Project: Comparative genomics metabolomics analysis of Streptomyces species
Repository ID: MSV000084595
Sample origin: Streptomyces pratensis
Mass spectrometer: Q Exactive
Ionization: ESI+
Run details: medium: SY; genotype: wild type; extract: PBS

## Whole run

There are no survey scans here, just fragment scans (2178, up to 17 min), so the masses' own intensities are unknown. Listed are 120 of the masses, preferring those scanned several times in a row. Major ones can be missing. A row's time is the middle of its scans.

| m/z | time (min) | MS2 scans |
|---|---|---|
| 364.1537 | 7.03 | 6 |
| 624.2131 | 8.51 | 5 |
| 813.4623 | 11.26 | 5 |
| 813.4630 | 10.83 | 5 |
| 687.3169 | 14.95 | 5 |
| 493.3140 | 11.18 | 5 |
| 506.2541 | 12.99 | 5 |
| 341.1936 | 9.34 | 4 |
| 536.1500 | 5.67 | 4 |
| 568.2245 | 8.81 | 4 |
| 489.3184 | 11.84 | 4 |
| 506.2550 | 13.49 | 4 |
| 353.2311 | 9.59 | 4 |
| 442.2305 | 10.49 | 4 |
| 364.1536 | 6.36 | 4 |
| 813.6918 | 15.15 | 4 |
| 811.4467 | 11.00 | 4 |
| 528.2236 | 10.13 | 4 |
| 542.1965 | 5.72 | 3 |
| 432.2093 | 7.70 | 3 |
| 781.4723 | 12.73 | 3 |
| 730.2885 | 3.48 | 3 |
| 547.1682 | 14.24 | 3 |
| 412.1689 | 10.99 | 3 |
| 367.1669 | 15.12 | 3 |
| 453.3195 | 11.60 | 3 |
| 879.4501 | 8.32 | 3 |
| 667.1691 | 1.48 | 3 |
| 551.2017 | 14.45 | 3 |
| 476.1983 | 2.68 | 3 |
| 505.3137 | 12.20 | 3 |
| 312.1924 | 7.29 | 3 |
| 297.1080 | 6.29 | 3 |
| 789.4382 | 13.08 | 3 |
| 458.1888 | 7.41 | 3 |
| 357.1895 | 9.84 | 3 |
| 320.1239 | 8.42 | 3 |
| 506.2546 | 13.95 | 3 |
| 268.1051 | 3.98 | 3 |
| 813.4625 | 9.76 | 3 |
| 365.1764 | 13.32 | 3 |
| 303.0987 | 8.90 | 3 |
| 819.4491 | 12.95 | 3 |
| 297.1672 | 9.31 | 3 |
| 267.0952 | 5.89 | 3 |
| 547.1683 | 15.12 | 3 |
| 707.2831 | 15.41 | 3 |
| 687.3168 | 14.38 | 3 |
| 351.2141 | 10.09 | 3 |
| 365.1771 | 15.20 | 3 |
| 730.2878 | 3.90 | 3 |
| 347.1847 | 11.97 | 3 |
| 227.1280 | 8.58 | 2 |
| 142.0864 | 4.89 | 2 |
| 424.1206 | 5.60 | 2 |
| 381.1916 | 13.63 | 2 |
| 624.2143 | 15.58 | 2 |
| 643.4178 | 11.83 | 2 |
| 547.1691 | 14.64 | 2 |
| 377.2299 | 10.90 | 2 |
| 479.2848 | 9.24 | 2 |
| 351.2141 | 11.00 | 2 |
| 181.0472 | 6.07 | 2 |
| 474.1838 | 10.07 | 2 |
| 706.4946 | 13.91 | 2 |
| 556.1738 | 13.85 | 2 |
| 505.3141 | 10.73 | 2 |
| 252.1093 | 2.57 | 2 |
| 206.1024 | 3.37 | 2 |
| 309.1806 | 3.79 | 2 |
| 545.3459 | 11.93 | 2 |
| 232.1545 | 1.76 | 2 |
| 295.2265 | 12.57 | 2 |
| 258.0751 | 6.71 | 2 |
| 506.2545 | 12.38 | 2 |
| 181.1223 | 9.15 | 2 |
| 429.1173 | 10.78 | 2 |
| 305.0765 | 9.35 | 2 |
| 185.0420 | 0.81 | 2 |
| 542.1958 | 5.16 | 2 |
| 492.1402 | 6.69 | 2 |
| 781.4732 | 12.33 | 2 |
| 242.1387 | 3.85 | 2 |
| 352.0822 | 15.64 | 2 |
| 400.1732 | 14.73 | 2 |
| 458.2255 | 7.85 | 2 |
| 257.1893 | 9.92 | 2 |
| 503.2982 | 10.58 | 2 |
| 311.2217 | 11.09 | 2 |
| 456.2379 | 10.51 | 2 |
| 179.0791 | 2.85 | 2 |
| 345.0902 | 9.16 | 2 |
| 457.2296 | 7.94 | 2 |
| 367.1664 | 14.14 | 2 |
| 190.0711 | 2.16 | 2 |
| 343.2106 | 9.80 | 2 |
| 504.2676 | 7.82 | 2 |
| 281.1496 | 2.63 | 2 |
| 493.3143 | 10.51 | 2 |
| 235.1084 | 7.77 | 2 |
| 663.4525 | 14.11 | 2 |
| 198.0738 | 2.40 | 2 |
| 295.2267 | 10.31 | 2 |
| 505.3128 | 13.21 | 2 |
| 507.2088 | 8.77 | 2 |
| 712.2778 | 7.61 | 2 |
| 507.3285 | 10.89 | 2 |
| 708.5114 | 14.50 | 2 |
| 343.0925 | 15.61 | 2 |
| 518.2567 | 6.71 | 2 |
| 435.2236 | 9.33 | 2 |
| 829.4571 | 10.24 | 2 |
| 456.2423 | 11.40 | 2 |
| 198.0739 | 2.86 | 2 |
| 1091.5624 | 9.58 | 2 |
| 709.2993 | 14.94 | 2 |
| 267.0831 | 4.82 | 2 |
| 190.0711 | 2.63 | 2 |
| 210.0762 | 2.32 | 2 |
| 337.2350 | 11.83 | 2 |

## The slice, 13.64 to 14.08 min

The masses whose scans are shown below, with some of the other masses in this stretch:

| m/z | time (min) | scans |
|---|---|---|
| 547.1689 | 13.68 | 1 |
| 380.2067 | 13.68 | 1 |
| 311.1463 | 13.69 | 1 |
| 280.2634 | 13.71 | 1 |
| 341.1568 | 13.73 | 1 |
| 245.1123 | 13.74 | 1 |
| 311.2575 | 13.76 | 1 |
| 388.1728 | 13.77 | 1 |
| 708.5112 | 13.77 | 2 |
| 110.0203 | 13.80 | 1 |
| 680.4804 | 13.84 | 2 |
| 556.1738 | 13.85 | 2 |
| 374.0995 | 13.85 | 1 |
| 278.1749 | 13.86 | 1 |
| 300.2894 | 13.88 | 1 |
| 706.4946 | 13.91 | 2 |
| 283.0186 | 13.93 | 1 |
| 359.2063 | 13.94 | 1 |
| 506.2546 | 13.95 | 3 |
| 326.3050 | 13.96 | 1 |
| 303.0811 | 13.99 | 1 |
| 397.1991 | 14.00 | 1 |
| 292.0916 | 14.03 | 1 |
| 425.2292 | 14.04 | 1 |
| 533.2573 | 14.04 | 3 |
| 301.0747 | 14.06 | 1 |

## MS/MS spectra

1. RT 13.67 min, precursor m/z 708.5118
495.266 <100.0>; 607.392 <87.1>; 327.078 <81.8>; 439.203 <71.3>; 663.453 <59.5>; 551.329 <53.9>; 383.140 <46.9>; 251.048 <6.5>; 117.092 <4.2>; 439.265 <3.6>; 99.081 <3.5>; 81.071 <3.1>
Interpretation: Tentative formulas, best first: C44H71NO4P+ 0.18. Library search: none.

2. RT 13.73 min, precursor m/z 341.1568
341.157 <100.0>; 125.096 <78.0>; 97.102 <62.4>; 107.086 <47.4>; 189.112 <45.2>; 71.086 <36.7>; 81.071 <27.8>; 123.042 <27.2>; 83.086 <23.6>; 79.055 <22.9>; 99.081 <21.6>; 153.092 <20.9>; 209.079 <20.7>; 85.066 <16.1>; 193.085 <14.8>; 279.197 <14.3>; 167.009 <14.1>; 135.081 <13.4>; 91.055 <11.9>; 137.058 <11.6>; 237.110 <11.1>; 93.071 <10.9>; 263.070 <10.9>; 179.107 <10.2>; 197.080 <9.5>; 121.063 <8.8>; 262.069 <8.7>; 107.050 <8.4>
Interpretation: C15H26NaO7+; most likely C15H26O7 as [M+Na]+. No structure assigned. This scan alone may not settle the call. (p = 0.74).
Peak formulas, by exact mass:
- 71.086 C5H11+
- 79.055 C6H7+
- 81.071 C6H9+
- 83.086 C6H11+
- 85.066 C5H9O+
- 91.055 C7H7+
- 93.071 C7H9+
- 97.102 C7H13+
- 99.081 C6H11O+
- 107.050 C7H7O+
- 107.086 C8H11+
- 121.063 C6H10NaO+
- 123.042 C5H8NaO2+
- 125.096 C8H13O+
- 135.081 C9H11O+
- 137.058 C6H10NaO2+
- 153.092 C9H13O2+
- 179.107 C11H15O2+
- 189.112 C9H17O4+
- 193.085 C9H14NaO3+
- 197.080 C8H14NaO4+
- 209.079 C9H14NaO4+
- 237.110 C11H18NaO4+
- 341.157 C15H26NaO7+ (precursor)

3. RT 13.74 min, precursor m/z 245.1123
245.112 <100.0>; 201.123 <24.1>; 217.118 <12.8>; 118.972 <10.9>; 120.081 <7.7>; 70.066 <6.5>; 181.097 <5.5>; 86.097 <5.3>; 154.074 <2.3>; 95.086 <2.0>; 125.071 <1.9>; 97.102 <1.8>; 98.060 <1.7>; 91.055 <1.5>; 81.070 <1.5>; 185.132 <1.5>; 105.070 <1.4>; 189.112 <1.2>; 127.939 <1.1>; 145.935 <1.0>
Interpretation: Precursor loses CO to 217.118, CO2 to 201.123, CH2O2 + H2O to 181.097. Low-mass fragments fit 125.071 C6H9N2O+, 120.081 C8H10N+, 105.070 C8H9+, 98.060 C5H8NO+, 91.055 C7H7+, 86.097 C5H12N+, 81.070 C6H9+, 70.066 C4H8N+. Possible markers: 120.081 (phenylalanine immonium), 86.097 (leucine or isoleucine immonium), 70.066 (proline immonium). No confident formula. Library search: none.

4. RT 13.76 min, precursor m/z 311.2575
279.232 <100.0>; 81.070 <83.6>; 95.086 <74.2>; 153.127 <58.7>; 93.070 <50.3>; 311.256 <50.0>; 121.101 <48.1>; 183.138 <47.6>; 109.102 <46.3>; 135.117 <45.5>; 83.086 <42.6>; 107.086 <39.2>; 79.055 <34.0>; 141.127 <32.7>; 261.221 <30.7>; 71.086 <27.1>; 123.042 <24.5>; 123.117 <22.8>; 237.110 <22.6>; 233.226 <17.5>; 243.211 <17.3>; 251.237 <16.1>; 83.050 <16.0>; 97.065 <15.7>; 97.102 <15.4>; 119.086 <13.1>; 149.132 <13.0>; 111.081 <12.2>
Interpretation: Likely the lipid FA 18:2;O methyl ester (C19H34O3, [M+H]+). (p = 0.80).
Peak formulas, by exact mass:
- 71.086 C5H11+
- 79.055 C6H7+
- 81.070 C6H9+
- 83.050 C5H7O+
- 83.086 C6H11+
- 93.070 C7H9+
- 95.086 C7H11+
- 97.065 C6H9O+
- 97.102 C7H13+
- 107.086 C8H11+
- 109.102 C8H13+
- 111.081 C7H11O+
- 119.086 C9H11+
- 121.101 C9H13+
- 123.117 C9H15+
- 135.117 C10H15+
- 141.127 C9H17O+
- 149.132 C11H17+
- 153.127 C10H17O+
- 183.138 C11H19O2+
- 243.211 C18H27+
- 251.237 C17H31O+ (loss of C2H4O2)
- 261.221 C18H29O+
- 279.232 C18H31O2+ (loss of CH4O)
- 311.256 C19H35O3+ (precursor)

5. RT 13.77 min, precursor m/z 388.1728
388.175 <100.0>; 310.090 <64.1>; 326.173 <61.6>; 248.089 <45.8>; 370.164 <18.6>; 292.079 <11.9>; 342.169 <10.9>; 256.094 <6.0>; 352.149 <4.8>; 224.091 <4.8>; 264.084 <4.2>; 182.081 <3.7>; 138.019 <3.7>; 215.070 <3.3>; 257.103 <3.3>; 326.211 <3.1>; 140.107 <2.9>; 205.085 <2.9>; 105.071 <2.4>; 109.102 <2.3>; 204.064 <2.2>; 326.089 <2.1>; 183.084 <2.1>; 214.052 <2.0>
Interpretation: C19H27NNaO6+; most likely C19H27NO6 as [M+Na]+. No structure assigned. (p = 0.96).
Peak formulas, by exact mass:
- 138.019 C6H4NO3+
- 140.107 C8H14NO+
- 182.081 C9H12NO3+
- 205.085 C10H14NaO3+
- 248.089 C11H15NNaO4+
- 256.094 C13H15NNaO3+
- 257.103 C12H17O6+
- 264.084 C11H15NNaO5+
- 292.079 C12H15NNaO6+ (loss of C7H12)
- 326.173 C18H25NNaO3+ (loss of CH2O3)
- 342.169 C18H25NNaO4+ (loss of CH2O2)
- 370.164 C19H25NNaO5+ (loss of H2O)
- 388.175 C19H27NNaO6+ (precursor)
Candidates for C19H27NO6 [M+Na]+, with the chance of each:
- Harzianic acid, CCCC=CC=CC(O)=C1C(=O)C(CC(O)(C(=O)O)C(C)C)N(C)C1=O: 0.44
- CCCC=CC=CC(O)=C1C(=O)NC(CC(O)(C(=O)O)C(C)CC)C1=O (in silico): 0.03
- none of these: 0.53

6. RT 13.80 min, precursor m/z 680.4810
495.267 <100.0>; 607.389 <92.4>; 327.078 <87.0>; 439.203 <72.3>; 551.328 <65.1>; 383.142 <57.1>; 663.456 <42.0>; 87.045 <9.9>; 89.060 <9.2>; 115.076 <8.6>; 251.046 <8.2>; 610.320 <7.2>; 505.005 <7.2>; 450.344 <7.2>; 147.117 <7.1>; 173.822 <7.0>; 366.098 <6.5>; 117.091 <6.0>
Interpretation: [M+NH4]+ of C42H63O4P, probably Tris(2,4-di-tert-butylphenyl)phosphate, CC(C)(C)c1ccc(OP(=O)(Oc2ccc(C(C)(C)C)cc2C(C)(C)C)Oc2ccc(C(C)(C)C)cc2C(C)(C)C)c(C(C)(C)C)c1. (p = 0.82).
Peak formulas, by exact mass:
- 147.117 C11H15+
- 327.078 C18H16O4P+
- 383.142 C22H24O4P+
- 439.203 C26H32O4P+
- 495.267 C30H40O4P+
- 551.328 C34H48O4P+
- 663.456 C42H64O4P+ (loss of NH3)
Candidates for C42H63O4P [M+NH4]+, with the chance of each:
- Tris(2,4-di-tert-butylphenyl)phosphate, CC(C)(C)c1ccc(OP(=O)(Oc2ccc(C(C)(C)C)cc2C(C)(C)C)Oc2ccc(C(C)(C)C)cc2C(C)(C)C)c(C(C)(C)C)c1: 0.82
- none of these: 0.18

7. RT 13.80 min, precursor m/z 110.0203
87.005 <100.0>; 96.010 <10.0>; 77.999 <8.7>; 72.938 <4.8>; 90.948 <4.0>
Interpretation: Reads as inorganic or metal-containing ion. This scan alone may not settle the call. (p = 0.90)

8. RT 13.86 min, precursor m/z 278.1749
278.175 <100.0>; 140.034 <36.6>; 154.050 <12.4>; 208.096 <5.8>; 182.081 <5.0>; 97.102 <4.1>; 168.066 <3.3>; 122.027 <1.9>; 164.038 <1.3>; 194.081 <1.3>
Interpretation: [M+H]+, C16H23NO3, CC1CC(C)C2c3c(ccn(O)c3=O)OC(C)C2(C)C1, 2-hydroxy-6,6a,8,10-tetramethyl-6,7,8,9,10,10a-hexahydroisochromeno[4,3-c]pyridin-1-one [level 2].
Peak formulas, by exact mass:
- 140.034 C6H6NO3+
- 154.050 C7H8NO3+
- 168.066 C8H10NO3+
- 182.081 C9H12NO3+ (loss of C7H12)
- 194.081 C10H12NO3+ (loss of C6H12)
- 208.096 C11H14NO3+ (loss of C5H10)
- 278.175 C16H24NO3+ (precursor)

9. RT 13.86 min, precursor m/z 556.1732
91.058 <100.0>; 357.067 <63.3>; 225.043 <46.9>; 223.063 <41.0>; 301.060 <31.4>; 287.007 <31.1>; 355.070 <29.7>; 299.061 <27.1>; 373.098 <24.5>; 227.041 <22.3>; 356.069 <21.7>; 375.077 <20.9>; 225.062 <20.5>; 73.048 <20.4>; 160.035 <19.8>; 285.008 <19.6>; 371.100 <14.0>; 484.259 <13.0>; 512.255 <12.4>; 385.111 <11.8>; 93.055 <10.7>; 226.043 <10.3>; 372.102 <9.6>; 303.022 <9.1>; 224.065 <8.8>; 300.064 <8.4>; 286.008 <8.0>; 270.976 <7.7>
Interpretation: Low-mass fragments fit 93.055 C3H9O3+. No confident formula. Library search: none.

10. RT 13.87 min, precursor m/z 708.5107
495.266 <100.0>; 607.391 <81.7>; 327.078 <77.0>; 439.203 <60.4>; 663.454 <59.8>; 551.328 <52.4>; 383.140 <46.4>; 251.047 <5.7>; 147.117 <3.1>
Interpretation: Precursor loses C2H7N to 663.454. Tentative formulas, best first: C46H66N3O3+ 0.11. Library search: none.

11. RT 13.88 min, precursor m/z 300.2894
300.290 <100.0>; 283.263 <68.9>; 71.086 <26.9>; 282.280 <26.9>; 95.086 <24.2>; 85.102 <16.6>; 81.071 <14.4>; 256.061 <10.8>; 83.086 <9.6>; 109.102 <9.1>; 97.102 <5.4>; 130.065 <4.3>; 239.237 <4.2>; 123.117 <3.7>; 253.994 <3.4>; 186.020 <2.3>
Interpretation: The ion is C18H38NO2+. Possibly formed in the source. (p = 1.00).
Peak formulas, by exact mass:
- 71.086 C5H11+
- 81.071 C6H9+
- 83.086 C6H11+
- 85.102 C6H13+
- 95.086 C7H11+
- 97.102 C7H13+
- 109.102 C8H13+
- 123.117 C9H15+
- 239.237 C16H31O+ (loss of C2H7NO)
- 282.280 C18H36NO+ (loss of H2O)
- 283.263 C18H35O2+ (loss of NH3)
- 300.290 C18H38NO2+ (precursor)

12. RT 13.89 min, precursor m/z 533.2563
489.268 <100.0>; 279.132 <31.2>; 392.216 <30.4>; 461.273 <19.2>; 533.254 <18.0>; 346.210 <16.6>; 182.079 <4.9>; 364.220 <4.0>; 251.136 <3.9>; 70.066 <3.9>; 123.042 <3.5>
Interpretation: Precursor loses CO2 to 489.268. No confident formula. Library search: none.

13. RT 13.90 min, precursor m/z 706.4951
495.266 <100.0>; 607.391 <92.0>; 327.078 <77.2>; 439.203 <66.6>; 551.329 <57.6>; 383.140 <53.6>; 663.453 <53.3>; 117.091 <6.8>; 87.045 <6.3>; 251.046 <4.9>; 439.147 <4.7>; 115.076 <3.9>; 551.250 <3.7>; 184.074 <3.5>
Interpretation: Low-mass fragments fit 117.091 C6H13O2+, 87.045 C4H7O2+. No confident formula. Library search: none.

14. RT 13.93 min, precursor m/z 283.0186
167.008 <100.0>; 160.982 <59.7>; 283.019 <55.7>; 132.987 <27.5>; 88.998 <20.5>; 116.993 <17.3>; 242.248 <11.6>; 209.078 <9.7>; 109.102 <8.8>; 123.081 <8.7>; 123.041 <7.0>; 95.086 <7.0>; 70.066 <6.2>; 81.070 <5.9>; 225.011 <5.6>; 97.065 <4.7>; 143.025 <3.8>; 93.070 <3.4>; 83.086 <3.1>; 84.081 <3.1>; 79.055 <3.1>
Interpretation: Low-mass fragments fit 81.070 C6H9+, 70.066 C4H8N+. No confident formula. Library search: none.

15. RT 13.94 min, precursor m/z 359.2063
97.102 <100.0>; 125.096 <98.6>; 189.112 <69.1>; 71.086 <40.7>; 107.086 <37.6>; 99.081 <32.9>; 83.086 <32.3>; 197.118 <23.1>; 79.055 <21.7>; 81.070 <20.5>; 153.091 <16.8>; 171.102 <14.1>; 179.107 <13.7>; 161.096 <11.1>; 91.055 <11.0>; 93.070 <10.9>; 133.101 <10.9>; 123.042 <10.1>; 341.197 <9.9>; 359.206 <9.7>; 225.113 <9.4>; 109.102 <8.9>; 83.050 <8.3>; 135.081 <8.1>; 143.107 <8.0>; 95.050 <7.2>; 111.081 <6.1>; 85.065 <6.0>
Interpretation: The ion is C18H31O7+. (p = 0.95).
Peak formulas, by exact mass:
- 71.086 C5H11+
- 79.055 C6H7+
- 81.070 C6H9+
- 83.050 C5H7O+
- 83.086 C6H11+
- 85.065 C5H9O+
- 91.055 C7H7+
- 93.070 C7H9+
- 95.050 C6H7O+
- 97.102 C7H13+
- 99.081 C6H11O+
- 107.086 C8H11+
- 109.102 C8H13+
- 111.081 C7H11O+
- 125.096 C8H13O+
- 133.101 C10H13+
- 135.081 C9H11O+
- 143.107 C8H15O2+
- 153.091 C9H13O2+
- 161.096 C11H13O+
- 171.102 C9H15O3+
- 179.107 C11H15O2+
- 189.112 C9H17O4+
- 197.118 C11H17O3+
- 225.113 C12H17O4+
- 341.197 C18H29O6+ (loss of H2O)
- 359.206 C18H31O7+ (precursor)

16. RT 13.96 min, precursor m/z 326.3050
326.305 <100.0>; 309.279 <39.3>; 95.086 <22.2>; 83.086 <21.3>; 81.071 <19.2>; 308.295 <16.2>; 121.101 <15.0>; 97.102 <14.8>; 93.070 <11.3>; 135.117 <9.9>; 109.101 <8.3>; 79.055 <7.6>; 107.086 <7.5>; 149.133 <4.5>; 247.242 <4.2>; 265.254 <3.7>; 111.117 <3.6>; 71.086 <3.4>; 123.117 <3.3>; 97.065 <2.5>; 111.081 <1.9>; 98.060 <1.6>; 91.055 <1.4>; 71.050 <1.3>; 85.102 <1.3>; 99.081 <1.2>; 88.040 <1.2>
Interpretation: Tentatively the lipid NAE 18:1 (C20H39NO2, [M+H]+). (p = 0.53).
Peak formulas, by exact mass:
- 71.086 C5H11+
- 79.055 C6H7+
- 81.071 C6H9+
- 83.086 C6H11+
- 93.070 C7H9+
- 95.086 C7H11+
- 97.065 C6H9O+
- 97.102 C7H13+
- 98.060 C5H8NO+
- 107.086 C8H11+
- 109.101 C8H13+
- 111.081 C7H11O+
- 111.117 C8H15+
- 121.101 C9H13+
- 123.117 C9H15+
- 135.117 C10H15+
- 149.133 C11H17+
- 247.242 C18H31+
- 308.295 C20H38NO+ (loss of H2O)
- 309.279 C20H37O2+ (loss of NH3)
- 326.305 C20H40NO2+ (precursor)

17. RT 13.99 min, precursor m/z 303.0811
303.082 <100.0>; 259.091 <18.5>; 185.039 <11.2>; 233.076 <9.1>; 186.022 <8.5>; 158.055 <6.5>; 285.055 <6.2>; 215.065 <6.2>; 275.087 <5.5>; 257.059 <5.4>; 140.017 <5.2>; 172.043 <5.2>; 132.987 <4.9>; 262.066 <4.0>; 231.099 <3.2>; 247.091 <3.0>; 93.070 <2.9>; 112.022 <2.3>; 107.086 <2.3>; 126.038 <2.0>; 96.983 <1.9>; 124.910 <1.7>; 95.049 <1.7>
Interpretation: Precursor loses CO to 275.087, CO2 to 259.091. Low-mass fragments fit 107.086 C8H11+, 95.049 C6H7O+, 93.070 C7H9+. No confident formula. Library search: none.

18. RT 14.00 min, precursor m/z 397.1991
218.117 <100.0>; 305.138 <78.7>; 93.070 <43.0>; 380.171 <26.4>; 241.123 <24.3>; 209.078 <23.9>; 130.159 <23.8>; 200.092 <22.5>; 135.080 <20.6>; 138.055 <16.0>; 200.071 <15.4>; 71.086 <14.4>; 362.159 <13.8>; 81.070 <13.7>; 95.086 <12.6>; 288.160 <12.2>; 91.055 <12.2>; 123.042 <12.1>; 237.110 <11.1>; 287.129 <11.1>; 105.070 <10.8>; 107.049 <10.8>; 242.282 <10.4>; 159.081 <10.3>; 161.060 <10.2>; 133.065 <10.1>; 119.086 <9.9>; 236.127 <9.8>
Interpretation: Low-mass fragments fit 138.055 C7H8NO2+, 130.159 C8H20N+, 119.086 C9H11+, 107.049 C7H7O+, 105.070 C8H9+, 95.086 C7H11+, 93.070 C7H9+, 91.055 C7H7+, 81.070 C6H9+. No confident formula. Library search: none.

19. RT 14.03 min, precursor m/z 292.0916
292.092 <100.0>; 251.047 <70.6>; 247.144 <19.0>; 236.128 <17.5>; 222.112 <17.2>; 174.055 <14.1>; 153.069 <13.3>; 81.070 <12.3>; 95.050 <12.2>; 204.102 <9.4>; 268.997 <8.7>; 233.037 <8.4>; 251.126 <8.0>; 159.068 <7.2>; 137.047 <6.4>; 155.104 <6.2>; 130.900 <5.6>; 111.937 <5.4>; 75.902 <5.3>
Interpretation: Low-mass fragments fit 95.050 C6H7O+, 81.070 C6H9+. No confident formula. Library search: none.

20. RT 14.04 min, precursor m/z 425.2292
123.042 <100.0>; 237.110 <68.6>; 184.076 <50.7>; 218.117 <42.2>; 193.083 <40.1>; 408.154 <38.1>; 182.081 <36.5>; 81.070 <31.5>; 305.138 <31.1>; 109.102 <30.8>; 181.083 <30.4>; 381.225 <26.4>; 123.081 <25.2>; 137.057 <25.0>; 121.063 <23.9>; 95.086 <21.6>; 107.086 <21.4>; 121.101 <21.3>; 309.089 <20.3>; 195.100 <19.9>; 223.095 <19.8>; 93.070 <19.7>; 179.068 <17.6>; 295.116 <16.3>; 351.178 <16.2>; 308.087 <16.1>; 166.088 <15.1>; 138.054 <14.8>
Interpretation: Low-mass fragments fit 123.081 C8H11O+, 121.101 C9H13+, 109.102 C8H13+, 95.086 C7H11+, 93.070 C7H9+, 81.070 C6H9+. No confident formula. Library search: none.

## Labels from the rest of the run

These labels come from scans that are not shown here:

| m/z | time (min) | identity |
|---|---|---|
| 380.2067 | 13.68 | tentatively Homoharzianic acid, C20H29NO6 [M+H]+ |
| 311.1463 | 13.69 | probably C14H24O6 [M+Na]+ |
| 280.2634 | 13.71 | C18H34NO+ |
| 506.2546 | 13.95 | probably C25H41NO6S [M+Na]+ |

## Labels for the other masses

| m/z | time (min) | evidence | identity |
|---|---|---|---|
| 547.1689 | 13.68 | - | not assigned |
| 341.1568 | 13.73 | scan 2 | probably C15H26O7 [M+Na]+ |
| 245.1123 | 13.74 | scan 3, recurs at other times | not assigned (perhaps background, or a peak's tail) |
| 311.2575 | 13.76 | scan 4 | likely FA 18:2;O methyl ester, C19H34O3 [M+H]+ |
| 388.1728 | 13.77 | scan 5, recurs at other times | probably C19H27NO6 [M+Na]+ (perhaps background, or a peak's tail) |
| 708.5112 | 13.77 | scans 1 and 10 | not assigned |
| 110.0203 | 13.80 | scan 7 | probably an inorganic or metal-containing ion |
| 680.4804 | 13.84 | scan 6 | likely Tris(2,4-di-tert-butylphenyl)phosphate, C42H63O4P [M+NH4]+, usually a lab contaminant |
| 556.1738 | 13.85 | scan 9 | not assigned |
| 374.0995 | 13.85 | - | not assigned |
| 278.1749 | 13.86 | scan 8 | putatively 2-hydroxy-6,6a,8,10-tetramethyl-6,7,8,9,10,10a-hexahydroisochromeno[4,3-c]pyridin-1-one, C16H23NO3 [M+H]+ |
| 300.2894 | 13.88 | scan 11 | C18H38NO2+ |
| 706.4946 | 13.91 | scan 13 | not assigned |
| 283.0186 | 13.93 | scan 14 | not assigned |
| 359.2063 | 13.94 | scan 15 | C18H31O7+ |
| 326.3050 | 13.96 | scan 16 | tentatively NAE 18:1, C20H39NO2 [M+H]+ |
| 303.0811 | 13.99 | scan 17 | not assigned |
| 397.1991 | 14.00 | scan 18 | not assigned |
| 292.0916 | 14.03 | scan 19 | not assigned |
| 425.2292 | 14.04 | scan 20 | not assigned |
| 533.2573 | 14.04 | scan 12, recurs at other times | not assigned (perhaps background, or a peak's tail) |
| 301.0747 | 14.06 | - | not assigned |